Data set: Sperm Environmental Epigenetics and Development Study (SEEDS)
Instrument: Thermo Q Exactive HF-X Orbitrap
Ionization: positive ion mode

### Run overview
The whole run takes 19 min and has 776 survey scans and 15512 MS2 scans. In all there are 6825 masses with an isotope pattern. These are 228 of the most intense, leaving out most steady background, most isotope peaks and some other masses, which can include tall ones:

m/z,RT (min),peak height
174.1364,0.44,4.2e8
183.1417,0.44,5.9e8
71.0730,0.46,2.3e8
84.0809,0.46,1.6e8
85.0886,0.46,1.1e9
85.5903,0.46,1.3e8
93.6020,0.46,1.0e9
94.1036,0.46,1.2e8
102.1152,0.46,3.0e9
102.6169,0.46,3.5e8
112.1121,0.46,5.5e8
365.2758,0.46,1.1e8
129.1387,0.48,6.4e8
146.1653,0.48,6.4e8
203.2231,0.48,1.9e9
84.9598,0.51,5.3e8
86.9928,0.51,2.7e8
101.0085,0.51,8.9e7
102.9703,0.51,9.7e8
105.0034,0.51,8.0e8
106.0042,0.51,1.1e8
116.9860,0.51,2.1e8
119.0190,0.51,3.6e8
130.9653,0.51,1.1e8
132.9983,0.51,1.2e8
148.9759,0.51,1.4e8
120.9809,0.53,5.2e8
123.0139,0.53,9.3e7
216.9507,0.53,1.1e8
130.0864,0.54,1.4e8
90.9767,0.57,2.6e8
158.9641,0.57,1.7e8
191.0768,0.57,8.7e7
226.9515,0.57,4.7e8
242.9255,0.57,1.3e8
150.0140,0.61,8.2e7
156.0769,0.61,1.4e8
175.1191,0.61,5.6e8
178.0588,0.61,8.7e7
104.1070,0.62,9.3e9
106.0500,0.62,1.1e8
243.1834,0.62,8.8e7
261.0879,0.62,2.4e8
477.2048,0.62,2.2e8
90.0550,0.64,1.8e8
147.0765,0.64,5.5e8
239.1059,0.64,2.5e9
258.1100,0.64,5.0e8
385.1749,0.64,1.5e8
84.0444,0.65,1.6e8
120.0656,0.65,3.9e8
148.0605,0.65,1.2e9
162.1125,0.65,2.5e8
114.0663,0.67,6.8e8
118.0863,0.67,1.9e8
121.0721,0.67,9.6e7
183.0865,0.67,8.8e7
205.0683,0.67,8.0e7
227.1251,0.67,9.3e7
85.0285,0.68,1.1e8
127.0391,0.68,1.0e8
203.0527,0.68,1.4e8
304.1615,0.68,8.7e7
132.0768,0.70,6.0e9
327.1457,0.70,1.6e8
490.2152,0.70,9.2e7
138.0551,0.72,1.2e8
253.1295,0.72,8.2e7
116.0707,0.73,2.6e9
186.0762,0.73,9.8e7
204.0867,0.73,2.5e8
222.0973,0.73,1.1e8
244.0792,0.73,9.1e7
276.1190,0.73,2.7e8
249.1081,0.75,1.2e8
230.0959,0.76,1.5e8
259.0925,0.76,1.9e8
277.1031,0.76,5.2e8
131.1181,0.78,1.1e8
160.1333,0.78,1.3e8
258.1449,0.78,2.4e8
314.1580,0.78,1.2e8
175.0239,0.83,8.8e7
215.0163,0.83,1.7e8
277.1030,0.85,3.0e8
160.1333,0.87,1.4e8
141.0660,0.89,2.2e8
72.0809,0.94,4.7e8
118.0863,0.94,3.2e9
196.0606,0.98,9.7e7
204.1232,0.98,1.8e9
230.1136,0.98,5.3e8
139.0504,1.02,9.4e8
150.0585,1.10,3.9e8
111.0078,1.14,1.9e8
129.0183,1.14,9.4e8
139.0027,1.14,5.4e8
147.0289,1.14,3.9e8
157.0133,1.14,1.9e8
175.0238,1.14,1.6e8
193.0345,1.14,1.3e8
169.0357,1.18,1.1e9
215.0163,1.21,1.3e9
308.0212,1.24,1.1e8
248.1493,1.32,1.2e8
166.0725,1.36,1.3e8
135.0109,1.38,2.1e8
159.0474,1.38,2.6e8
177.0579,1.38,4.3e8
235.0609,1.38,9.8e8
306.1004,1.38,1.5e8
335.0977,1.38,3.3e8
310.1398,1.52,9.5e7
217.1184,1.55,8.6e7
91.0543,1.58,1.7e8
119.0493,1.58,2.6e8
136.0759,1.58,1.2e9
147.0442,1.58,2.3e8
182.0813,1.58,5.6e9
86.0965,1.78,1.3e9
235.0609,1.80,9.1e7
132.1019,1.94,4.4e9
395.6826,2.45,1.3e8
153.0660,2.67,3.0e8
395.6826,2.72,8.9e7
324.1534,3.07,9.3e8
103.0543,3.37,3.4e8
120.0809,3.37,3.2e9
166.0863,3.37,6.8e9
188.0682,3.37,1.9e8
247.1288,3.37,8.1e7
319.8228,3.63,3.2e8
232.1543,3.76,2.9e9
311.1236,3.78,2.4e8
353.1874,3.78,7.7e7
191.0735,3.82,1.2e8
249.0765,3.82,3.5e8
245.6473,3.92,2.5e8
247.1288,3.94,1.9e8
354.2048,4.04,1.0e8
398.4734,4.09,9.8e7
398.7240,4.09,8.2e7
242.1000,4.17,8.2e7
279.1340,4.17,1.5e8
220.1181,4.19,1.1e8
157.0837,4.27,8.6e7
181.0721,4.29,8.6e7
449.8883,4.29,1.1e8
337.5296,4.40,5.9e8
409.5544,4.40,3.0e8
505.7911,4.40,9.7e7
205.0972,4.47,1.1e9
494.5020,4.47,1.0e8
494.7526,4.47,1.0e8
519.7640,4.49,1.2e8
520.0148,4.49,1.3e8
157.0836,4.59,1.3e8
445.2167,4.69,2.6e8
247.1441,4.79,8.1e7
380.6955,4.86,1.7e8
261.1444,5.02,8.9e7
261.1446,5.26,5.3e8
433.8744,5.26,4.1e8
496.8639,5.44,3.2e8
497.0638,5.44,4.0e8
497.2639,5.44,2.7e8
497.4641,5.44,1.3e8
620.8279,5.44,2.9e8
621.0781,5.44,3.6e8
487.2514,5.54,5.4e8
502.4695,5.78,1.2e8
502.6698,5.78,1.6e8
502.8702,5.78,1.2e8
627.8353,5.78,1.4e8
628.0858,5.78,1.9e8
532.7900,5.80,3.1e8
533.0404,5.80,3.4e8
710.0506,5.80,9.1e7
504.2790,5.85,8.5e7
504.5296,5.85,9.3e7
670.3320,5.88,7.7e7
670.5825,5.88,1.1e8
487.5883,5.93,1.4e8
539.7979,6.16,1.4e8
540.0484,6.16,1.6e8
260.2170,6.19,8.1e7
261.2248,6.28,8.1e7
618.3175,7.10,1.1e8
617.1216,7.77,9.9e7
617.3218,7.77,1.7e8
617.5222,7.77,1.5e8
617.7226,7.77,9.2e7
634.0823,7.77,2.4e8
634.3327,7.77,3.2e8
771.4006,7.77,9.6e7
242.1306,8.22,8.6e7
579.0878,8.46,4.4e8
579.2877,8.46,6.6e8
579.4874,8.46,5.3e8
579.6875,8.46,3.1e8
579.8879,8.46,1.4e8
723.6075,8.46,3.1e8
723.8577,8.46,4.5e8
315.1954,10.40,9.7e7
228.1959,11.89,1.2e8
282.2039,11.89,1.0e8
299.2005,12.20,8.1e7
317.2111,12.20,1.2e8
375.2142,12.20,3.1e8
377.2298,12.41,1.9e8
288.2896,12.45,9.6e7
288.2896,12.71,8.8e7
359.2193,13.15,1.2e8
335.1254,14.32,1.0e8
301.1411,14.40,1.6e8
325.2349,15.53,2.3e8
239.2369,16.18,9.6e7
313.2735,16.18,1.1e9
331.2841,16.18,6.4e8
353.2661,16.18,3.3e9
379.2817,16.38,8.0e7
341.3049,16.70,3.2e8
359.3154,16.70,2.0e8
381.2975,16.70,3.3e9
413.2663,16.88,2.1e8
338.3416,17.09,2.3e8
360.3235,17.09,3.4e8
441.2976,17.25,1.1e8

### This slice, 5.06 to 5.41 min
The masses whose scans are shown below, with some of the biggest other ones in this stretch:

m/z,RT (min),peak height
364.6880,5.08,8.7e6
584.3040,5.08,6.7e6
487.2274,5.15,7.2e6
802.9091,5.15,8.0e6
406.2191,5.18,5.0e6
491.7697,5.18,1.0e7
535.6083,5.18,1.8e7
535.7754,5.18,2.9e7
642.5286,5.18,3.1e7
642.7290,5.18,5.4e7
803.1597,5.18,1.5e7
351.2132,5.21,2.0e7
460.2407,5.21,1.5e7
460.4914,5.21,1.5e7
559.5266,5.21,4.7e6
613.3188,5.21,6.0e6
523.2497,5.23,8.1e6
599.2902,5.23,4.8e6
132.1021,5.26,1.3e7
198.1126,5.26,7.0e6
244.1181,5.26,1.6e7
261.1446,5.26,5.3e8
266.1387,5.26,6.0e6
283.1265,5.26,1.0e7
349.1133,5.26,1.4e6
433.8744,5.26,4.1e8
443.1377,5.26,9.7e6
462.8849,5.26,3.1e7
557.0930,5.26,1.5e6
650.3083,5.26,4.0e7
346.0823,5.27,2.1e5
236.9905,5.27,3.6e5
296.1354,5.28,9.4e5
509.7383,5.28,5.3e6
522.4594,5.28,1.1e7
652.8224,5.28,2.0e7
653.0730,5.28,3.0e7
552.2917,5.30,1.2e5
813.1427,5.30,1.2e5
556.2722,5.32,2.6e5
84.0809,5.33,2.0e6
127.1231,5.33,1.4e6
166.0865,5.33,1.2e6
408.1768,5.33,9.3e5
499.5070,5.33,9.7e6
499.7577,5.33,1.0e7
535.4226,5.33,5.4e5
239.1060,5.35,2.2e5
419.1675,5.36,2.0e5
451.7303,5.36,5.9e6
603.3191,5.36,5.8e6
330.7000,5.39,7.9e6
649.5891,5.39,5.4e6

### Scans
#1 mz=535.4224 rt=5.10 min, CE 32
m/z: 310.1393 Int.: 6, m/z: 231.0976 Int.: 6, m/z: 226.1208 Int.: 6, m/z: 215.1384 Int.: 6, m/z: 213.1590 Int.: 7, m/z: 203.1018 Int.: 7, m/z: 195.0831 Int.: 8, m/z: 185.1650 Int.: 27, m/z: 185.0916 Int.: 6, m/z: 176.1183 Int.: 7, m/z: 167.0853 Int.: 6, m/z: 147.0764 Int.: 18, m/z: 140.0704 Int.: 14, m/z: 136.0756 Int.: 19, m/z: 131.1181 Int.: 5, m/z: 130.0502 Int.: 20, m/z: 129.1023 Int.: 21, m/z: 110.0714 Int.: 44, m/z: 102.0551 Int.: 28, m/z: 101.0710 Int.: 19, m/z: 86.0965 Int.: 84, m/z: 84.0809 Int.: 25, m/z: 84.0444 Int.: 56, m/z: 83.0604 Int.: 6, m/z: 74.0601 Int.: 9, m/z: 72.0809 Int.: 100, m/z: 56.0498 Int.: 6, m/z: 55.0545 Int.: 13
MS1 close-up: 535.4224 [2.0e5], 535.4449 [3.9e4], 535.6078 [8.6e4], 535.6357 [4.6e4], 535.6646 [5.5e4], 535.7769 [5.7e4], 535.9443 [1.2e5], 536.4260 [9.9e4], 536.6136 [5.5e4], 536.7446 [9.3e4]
Best ion formula, uncertain: C30H55N4O4+. A better scan would help confirm this. Estimated probability 0.79. The spectrum may be mixed.
Annotated peaks:
  55.0545 C4H7+
  56.0498 C3H6N+
  72.0809 C4H10N+
  74.0601 C3H8NO+
  83.0604 C4H7N2+
  84.0444 C4H6NO+
  84.0809 C5H10N+
  86.0965 C5H12N+
  101.0710 C4H9N2O+
  102.0551 C4H8NO2+
  110.0714 C5H8N3+
  129.1023 C6H13N2O+
  130.0502 C5H8NO3+
  131.1181 C6H15N2O+
  136.0756 C8H10NO+
  140.0704 C7H10NO2+
  147.0764 C5H11N2O3+
  167.0853 C13H11+
  176.1183 C10H14N3+
  185.0916 C8H13N2O3+
  185.1650 C10H21N2O+
  213.1590 C11H21N2O2+
  215.1384 C10H19N2O3+

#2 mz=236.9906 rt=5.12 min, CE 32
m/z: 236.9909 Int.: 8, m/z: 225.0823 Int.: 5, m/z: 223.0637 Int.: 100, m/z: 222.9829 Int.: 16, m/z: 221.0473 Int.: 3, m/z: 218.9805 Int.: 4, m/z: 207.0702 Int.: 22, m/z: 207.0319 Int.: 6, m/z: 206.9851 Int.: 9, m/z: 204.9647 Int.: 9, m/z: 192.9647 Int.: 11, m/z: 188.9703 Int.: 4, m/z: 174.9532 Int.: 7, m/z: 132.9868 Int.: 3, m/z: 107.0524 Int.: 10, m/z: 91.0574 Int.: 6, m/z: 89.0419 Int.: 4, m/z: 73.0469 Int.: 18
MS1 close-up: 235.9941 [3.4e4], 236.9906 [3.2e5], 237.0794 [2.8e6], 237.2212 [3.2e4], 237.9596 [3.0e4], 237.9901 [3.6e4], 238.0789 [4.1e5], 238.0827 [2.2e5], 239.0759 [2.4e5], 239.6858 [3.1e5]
Reads as siloxane background ion. Estimated probability 0.95. The spectrum may be mixed.

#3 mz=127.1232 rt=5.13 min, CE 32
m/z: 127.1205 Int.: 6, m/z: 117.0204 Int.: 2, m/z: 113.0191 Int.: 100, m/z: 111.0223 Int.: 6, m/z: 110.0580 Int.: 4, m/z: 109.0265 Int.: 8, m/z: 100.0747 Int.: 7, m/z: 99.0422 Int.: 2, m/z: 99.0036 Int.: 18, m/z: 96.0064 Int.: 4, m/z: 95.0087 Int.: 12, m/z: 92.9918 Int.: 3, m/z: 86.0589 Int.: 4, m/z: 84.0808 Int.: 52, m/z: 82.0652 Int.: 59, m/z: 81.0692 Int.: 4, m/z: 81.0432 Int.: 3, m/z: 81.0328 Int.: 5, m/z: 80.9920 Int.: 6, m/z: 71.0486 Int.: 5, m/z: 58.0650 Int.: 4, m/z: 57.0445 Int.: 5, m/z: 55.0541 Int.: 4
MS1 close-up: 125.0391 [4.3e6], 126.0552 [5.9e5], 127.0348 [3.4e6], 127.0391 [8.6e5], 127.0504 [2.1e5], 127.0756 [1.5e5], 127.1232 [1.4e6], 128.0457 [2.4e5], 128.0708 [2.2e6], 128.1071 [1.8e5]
Best ion formula, uncertain: C7H15N2+. This spectrum alone may not be enough to confirm it. The spectrum may be mixed.

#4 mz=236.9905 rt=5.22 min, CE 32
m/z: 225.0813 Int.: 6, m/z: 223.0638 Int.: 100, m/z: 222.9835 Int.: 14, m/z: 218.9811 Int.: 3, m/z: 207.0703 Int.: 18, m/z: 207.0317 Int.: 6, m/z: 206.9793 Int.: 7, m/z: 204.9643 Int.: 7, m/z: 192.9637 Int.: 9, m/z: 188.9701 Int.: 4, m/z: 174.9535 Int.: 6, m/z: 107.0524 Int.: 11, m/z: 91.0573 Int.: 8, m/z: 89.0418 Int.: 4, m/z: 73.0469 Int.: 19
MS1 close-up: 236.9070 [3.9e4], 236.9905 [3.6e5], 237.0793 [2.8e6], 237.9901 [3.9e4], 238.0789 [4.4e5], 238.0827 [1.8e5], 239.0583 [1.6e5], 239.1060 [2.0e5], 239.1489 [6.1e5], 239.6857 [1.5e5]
Reads as siloxane background ion. Estimated probability 0.95. The spectrum may be mixed.

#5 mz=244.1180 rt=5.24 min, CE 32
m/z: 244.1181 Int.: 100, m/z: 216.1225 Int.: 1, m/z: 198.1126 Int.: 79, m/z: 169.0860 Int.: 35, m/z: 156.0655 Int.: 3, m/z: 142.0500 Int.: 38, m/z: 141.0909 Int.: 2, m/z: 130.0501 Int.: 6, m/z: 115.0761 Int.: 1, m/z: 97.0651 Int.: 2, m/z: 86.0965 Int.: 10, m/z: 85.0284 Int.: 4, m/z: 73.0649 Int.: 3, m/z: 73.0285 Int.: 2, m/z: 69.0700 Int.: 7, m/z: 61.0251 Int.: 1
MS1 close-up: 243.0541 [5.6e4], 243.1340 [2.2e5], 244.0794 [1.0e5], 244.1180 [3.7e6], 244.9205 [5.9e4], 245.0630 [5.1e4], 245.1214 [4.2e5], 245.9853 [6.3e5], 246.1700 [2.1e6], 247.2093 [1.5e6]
Ion formula C11H18NO5+; adduct and structure open. Estimated probability 1.00.
Annotated peaks:
  69.0700 C5H9+
  85.0284 C4H5O2+
  86.0965 C5H12N+
  130.0501 C5H8NO3+
  142.0500 C6H8NO3+
  169.0860 C9H13O3+ (loss of C2H5NO2)
  198.1126 C10H16NO3+ (loss of CH2O2)
  244.1181 precursor

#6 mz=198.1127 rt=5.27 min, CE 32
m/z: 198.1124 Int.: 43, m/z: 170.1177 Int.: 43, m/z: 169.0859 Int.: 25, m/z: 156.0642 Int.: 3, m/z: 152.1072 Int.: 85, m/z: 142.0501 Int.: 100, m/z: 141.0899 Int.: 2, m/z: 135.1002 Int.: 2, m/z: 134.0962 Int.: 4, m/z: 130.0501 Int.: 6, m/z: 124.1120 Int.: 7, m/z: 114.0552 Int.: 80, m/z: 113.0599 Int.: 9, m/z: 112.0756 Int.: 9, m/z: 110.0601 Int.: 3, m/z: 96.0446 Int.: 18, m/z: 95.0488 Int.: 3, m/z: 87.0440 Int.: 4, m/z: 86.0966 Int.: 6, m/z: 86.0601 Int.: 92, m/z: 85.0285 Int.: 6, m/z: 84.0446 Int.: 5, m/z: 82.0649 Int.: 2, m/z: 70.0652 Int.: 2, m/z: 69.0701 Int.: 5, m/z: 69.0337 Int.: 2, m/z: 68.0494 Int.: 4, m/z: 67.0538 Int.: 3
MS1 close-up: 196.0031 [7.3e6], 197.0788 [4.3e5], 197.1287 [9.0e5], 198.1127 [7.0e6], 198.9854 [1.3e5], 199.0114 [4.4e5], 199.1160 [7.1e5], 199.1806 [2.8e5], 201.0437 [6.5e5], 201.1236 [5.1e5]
Comes out with scan 5, which has this ion among its fragments, so it may be a piece broken off in the ion source. Without that clue: Ion formula C10H16NO3+; adduct and structure open. Estimated probability 0.99.
Annotated peaks:
  69.0701 C5H9+
  84.0446 C4H6NO+
  85.0285 C4H5O2+
  86.0601 C4H8NO+
  86.0966 C5H12N+
  87.0440 C4H7O2+
  96.0446 C5H6NO+
  112.0756 C6H10NO+ (loss of C4H6O2)
  113.0599 C6H9O2+ (loss of C4H7NO)
  114.0552 C5H8NO2+ (loss of C5H8O)
  124.1120 C8H14N+ (loss of C2H2O3)
  130.0501 C5H8NO3+ (loss of C5H8)
  142.0501 C6H8NO3+ (loss of C4H8)
  152.1072 C9H14NO+ (loss of CH2O2)
  169.0859 C9H13O3+ (loss of CH3N)
  170.1177 C9H16NO2+ (loss of CO)
  198.1124 precursor

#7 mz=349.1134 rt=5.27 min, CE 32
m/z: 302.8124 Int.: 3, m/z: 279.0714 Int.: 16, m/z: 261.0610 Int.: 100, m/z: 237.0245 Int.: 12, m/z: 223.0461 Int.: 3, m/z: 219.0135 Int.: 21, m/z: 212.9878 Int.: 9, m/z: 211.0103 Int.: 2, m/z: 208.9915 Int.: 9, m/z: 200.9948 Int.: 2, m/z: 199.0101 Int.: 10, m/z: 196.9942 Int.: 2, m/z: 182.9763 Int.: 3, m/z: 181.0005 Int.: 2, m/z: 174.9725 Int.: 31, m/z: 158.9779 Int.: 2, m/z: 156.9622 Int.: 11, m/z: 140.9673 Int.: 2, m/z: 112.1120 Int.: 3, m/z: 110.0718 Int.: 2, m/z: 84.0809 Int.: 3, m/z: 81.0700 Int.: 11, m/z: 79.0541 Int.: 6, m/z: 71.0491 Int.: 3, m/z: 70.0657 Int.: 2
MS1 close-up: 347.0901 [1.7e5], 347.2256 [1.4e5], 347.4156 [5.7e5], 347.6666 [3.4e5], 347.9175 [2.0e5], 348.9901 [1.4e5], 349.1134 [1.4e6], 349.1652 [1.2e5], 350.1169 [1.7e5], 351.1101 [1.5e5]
Low-mass fragments fit 81.0700 C6H9+, 79.0541 C6H7+. No confident formula. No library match.

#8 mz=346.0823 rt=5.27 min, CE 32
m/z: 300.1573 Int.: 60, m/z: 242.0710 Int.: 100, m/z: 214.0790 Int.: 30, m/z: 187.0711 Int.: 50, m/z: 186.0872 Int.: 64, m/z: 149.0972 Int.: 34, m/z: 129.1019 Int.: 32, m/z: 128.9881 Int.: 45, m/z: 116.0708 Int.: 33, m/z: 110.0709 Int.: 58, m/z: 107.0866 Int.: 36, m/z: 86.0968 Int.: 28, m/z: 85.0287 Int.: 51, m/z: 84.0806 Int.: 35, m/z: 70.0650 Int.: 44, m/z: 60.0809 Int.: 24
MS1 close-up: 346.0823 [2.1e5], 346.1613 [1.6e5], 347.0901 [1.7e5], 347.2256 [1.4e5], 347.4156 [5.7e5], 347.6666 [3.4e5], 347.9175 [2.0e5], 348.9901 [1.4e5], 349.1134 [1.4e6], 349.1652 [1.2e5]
Low-mass fragments fit 129.1019 C6H13N2O+, 116.0708 C5H10NO2+, 110.0709 C5H8N3+, 86.0968 C5H12N+, 85.0287 C4H5O2+, 84.0806 C5H10N+, 70.0650 C4H8N+, 60.0809 C3H10N+. No confident formula. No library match.

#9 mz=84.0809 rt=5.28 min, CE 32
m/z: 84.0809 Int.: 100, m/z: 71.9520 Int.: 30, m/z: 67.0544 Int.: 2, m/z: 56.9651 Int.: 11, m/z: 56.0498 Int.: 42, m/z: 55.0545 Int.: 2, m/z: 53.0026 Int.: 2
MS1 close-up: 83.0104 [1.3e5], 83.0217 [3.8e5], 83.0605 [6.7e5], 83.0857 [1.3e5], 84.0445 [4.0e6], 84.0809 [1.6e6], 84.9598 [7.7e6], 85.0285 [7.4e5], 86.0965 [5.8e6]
Ion formula C5H10N+; adduct and structure open. A better scan would help confirm this. Estimated probability 0.97. The spectrum may be mixed.
Possible structures for C5H11NO [M+H-H2O]+ (probability):
  N-Butylformamide, CCCCNC=O (0.08)
  Pentanamide, CCCCC(N)=O (0.04)
  N-Isobutylformamide, CC(C)CNC=O (0.03)
  Diethylformamide, CCN(C=O)CC (0.03)
  other (0.82)
Annotated peaks:
  55.0545 C4H7+ (loss of CH3N)
  56.0498 C3H6N+ (loss of C2H4)
  67.0544 C5H7+ (loss of NH3)
  84.0809 precursor

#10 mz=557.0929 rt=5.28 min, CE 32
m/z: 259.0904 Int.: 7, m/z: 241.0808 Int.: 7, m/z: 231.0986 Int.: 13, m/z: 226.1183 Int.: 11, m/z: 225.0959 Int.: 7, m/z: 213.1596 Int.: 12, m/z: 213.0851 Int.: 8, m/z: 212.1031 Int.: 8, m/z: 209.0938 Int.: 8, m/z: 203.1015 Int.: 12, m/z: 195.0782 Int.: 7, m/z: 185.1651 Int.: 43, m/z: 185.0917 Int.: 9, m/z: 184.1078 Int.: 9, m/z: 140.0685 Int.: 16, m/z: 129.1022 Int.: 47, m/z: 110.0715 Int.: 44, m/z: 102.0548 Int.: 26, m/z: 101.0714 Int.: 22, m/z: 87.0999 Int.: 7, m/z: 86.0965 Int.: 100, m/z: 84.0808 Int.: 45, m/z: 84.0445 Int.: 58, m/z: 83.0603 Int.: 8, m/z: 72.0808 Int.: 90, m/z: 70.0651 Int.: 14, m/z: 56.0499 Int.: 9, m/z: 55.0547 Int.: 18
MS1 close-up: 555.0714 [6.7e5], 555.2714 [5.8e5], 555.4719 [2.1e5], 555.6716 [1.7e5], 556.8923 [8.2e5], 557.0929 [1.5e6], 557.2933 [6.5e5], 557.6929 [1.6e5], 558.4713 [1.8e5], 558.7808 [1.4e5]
Low-mass fragments fit 129.1022 C6H13N2O+, 110.0715 C5H8N3+, 102.0548 C4H8NO2+, 101.0714 C4H9N2O+, 86.0965 C5H12N+, 84.0808 C5H10N+, 84.0445 C4H6NO+, 83.0603 C4H7N2+, 72.0808 C4H10N+, 70.0651 C4H8N+, 56.0499 C3H6N+, 55.0547 C4H7+. No confident formula. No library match. The spectrum may be mixed.

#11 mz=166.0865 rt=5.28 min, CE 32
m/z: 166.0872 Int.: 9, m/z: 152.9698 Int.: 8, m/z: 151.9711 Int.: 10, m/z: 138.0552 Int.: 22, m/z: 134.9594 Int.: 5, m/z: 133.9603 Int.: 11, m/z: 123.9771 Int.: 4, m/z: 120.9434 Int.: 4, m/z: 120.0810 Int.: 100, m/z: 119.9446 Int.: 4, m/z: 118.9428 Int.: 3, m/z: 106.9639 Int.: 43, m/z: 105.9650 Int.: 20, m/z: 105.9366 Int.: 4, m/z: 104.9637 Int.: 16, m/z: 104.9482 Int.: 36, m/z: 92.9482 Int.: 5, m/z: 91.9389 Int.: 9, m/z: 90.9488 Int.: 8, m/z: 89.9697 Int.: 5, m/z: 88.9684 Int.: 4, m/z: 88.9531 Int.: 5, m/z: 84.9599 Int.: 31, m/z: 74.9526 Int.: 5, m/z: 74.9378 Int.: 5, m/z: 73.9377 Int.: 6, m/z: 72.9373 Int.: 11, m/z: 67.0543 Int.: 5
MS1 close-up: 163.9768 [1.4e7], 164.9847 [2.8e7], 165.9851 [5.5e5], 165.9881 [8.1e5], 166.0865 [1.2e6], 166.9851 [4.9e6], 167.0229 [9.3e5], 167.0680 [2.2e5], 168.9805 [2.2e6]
Ion formula C9H12NO2+; adduct and structure open. Much of the strong signal is not assigned to this ion. The spectrum may be mixed.

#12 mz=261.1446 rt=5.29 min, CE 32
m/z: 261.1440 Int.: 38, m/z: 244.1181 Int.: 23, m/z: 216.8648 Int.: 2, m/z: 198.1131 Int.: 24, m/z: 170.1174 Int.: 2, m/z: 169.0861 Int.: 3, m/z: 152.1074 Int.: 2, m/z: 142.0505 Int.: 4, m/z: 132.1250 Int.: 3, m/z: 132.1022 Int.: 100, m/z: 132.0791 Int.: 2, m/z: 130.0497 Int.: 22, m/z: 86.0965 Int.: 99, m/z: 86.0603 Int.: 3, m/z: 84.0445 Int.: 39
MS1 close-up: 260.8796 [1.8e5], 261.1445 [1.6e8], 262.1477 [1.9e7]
[M+H]+, C11H20N2O5, CC(C)CC(N=C(O)CCC(N)C(=O)O)C(=O)O, gamma-Glutamylleucine [level 2] A positional isomer or stereoisomer could give the same spectrum.
Annotated peaks:
  84.0445 C4H6NO+
  86.0603 C4H8NO+
  86.0965 C5H12N+
  130.0497 C5H8NO3+
  132.1022 C6H14NO2+
  142.0505 C6H8NO3+
  152.1074 C9H14NO+
  169.0861 C9H13O3+ (loss of C2H8N2O2)
  170.1174 C9H16NO2+ (loss of C2H5NO3)
  198.1131 C10H16NO3+ (loss of CH5NO2)
  244.1181 C11H18NO5+ (loss of NH3)
  261.1440 precursor

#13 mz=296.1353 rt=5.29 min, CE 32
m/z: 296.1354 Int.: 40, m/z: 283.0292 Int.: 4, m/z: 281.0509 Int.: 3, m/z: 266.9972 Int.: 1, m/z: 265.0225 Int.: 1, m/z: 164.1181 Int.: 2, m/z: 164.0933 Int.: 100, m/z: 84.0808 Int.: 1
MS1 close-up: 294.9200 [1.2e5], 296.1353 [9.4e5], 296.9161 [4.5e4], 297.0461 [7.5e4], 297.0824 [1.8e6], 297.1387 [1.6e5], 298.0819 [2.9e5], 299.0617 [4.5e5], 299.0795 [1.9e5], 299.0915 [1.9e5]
Best ion formula, uncertain: C12H18N5O4+. Estimated probability 0.78.
Possible structures for C12H17N5O4 [M+H]+ (probability):
  N6,N6-Dimethyladenosine, CN(C)c1ncnc2c1ncn2C1OC(CO)C(O)C1O (0.16)
  other (0.84)
Annotated peaks:
  164.0933 C7H10N5+
  296.1354 precursor

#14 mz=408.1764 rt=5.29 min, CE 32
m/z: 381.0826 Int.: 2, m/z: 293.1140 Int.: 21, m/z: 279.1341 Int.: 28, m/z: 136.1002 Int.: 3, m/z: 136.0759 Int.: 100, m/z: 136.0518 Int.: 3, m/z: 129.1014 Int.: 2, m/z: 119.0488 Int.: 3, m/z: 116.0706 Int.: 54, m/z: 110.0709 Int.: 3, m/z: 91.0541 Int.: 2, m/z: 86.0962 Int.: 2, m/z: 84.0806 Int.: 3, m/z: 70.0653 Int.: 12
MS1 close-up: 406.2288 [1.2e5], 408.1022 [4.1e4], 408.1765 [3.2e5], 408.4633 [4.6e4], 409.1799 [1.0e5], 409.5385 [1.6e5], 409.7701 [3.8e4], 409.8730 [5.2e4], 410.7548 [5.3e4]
Likely formula C19H25N3O7 ([M+H]+, ion C19H26N3O7+). Estimated probability 1.00.
Possible structures for C19H25N3O7 [M+H]+ (probability):
  NC(CCC(=O)NC(Cc1ccc(O)cc1)C(=O)N1CCCC1C(=O)O)C(=O)O (in silico) (0.13)
  Tyr-Glu-Pro, NC(Cc1ccc(O)cc1)C(=O)NC(CCC(=O)O)C(=O)N1CCCC1C(=O)O (0.04)
  other (0.83)
Annotated peaks:
  70.0653 C4H8N+
  116.0706 C5H10NO2+
  136.0759 C8H10NO+
  279.1341 C14H19N2O4+
  293.1140 C14H17N2O5+

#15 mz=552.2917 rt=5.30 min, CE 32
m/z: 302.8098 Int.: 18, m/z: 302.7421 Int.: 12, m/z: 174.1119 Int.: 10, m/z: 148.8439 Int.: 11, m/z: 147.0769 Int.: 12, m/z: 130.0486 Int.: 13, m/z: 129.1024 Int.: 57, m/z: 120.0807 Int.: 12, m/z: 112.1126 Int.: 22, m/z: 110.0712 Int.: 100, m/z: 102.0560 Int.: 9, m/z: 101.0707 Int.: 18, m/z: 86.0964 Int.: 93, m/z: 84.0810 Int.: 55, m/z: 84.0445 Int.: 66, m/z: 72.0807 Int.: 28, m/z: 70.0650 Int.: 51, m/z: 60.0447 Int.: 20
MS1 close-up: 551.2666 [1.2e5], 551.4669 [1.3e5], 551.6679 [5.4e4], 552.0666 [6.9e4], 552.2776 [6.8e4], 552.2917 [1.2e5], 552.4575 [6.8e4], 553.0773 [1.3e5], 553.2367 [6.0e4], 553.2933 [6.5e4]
Low-mass fragments fit 147.0769 C5H11N2O3+, 129.1024 C6H13N2O+, 120.0807 C8H10N+, 112.1126 C7H14N+, 110.0712 C5H8N3+, 101.0707 C4H9N2O+, 86.0964 C5H12N+, 84.0810 C5H10N+, 84.0445 C4H6NO+, 72.0807 C4H10N+, 70.0650 C4H8N+, 60.0447 C2H6NO+. Candidate ion formulas, none certain: C27H42N3O9+ 0.48. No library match. The spectrum may be mixed.

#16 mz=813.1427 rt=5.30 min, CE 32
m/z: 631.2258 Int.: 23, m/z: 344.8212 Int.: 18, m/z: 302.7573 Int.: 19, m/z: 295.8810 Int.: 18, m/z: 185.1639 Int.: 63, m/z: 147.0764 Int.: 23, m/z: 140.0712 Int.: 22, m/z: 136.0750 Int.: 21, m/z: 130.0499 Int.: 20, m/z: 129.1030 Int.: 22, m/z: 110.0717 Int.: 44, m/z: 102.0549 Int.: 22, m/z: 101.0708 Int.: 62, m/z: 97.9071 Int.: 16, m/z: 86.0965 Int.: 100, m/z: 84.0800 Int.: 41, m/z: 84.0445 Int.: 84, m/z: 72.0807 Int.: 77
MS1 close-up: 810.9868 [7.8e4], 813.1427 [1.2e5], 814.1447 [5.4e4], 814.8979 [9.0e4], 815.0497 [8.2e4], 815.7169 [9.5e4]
Low-mass fragments fit 147.0764 C5H11N2O3+, 140.0712 C7H10NO2+, 130.0499 C5H8NO3+, 110.0717 C5H8N3+, 102.0549 C4H8NO2+, 101.0708 C4H9N2O+, 86.0965 C5H12N+, 84.0445 C4H6NO+, 72.0807 C4H10N+. No confident formula. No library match.

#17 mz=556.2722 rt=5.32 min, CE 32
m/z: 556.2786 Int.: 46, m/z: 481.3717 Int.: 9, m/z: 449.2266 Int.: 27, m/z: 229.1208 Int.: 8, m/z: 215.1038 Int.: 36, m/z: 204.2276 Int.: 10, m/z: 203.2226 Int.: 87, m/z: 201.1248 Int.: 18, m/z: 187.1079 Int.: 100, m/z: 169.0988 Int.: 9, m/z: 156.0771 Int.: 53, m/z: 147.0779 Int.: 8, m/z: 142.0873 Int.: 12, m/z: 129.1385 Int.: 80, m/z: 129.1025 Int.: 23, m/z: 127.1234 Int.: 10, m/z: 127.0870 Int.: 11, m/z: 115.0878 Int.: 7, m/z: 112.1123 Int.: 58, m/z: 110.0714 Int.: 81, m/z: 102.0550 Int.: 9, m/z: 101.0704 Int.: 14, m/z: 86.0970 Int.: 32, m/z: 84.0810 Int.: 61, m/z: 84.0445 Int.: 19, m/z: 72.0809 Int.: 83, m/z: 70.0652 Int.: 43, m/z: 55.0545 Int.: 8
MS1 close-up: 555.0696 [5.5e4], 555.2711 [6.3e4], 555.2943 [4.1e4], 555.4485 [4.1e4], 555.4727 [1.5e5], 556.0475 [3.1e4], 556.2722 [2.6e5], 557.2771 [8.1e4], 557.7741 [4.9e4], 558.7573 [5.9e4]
Best ion formula, uncertain: C23H38N7O9+. This spectrum alone may not be enough to confirm it. Estimated probability 0.83.
Annotated peaks:
  55.0545 C4H7+
  70.0652 C4H8N+
  72.0809 C4H10N+
  84.0445 C4H6NO+
  84.0810 C5H10N+
  86.0970 C5H12N+
  101.0704 C4H9N2O+
  102.0550 C4H8NO2+
  110.0714 C5H8N3+
  112.1123 C7H14N+
  127.0870 C6H11N2O+
  127.1234 C7H15N2+
  129.1025 C6H13N2O+
  129.1385 C7H17N2+
  142.0873 C7H12NO2+
  156.0771 C6H10N3O2+
  187.1079 C8H15N2O3+
  203.2226 C10H27N4+
  449.2266 C21H31N5O6+•
  556.2786 precursor

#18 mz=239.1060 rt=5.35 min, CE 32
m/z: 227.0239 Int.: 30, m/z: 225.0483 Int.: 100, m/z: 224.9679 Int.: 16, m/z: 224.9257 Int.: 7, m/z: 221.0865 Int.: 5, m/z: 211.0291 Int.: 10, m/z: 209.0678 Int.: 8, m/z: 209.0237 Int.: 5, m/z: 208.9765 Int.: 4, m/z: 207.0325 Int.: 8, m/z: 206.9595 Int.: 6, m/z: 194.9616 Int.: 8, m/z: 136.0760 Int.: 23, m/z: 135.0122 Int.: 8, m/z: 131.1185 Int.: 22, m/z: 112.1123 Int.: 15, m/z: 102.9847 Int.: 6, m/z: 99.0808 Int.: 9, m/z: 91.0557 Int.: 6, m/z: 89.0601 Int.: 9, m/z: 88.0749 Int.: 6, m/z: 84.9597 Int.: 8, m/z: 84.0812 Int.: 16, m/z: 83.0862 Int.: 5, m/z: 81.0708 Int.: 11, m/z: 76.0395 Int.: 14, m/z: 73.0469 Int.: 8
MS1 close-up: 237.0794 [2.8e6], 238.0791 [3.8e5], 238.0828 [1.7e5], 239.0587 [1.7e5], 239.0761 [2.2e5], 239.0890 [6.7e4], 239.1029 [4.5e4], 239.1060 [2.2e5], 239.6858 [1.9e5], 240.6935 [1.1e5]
Best ion formula, uncertain: C8H19N2O4S+. The spectrum may be mixed.

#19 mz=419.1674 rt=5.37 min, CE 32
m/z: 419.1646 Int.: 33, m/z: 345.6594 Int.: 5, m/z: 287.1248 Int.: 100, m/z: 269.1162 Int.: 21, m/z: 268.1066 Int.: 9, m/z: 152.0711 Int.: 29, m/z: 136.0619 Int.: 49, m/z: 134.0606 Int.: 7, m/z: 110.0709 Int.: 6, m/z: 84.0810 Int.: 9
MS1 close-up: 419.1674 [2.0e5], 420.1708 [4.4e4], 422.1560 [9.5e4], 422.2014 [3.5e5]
Losses from the precursor: C5H8O4 to 287.1248. Low-mass fragments fit 152.0711 C8H10NO2+, 136.0619 C5H6N5+, 110.0709 C5H8N3+, 84.0810 C5H10N+. Candidate ion formulas, none certain: C18H23N6O6+ 0.47. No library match.

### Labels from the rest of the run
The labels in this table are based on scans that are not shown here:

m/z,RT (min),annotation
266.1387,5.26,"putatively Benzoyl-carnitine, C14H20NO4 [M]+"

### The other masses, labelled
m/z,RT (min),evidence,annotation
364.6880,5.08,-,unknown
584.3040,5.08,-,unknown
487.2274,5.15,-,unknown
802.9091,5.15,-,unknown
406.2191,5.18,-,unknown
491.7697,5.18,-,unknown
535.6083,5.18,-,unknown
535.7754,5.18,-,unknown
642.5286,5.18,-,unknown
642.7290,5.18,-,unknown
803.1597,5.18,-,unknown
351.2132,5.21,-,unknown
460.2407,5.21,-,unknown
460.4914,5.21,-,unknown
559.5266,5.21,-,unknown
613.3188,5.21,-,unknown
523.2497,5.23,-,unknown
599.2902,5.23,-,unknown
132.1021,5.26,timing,probably an in-source fragment of the molecule that gives 261.1446 (putatively gamma-Glutamylleucine or an isomer)
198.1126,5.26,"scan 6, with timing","C10H16NO3+, probably an in-source fragment of the molecule that gives 261.1446 (putatively gamma-Glutamylleucine or an isomer)"
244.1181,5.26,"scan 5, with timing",probably [M+H-NH3]+ of the molecule that gives 261.1446 (putatively gamma-Glutamylleucine or an isomer)
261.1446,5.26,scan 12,"putatively gamma-Glutamylleucine or an isomer, C11H20N2O5 [M+H]+"
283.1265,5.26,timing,probably [M+Na]+ of the molecule that gives 261.1446 (putatively gamma-Glutamylleucine or an isomer)
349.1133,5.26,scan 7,unknown
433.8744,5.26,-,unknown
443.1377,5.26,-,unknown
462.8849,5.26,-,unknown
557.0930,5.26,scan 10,unknown
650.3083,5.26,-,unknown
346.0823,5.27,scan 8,unknown
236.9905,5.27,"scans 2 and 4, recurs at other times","probably a siloxane background ion (perhaps background, or a peak's tail)"
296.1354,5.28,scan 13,tentatively C12H18N5O4+
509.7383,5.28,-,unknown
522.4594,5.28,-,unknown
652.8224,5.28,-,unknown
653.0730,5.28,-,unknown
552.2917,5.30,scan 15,unknown
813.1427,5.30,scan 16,unknown
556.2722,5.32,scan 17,tentatively C23H38N7O9+
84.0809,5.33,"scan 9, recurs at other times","probably C5H10N+ (the spectrum may be mixed) (perhaps background, or a peak's tail)"
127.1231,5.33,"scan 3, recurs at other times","tentatively C7H15N2+ (the spectrum may be mixed) (perhaps background, or a peak's tail)"
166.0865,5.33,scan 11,probably C9H12NO2+ (the spectrum may be mixed)
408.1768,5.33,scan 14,probably C19H25N3O7 [M+H]+
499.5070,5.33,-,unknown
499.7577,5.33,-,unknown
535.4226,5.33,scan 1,tentatively C30H55N4O4+ (the spectrum may be mixed)
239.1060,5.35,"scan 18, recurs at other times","tentatively C8H19N2O4S+ (the spectrum may be mixed) (perhaps background, or a peak's tail)"
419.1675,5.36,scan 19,unknown
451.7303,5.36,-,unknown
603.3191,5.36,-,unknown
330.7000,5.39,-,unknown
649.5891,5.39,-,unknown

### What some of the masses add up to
- At 5.26 min, 5 masses probably come from one molecule, putatively gamma-Glutamylleucine or an isomer (C11H20N2O5): 261.1446 [M+H]+, 283.1265 [M+Na]+, 244.1181 [M+H-NH3]+, 132.1021 fragment and 198.1126 fragment.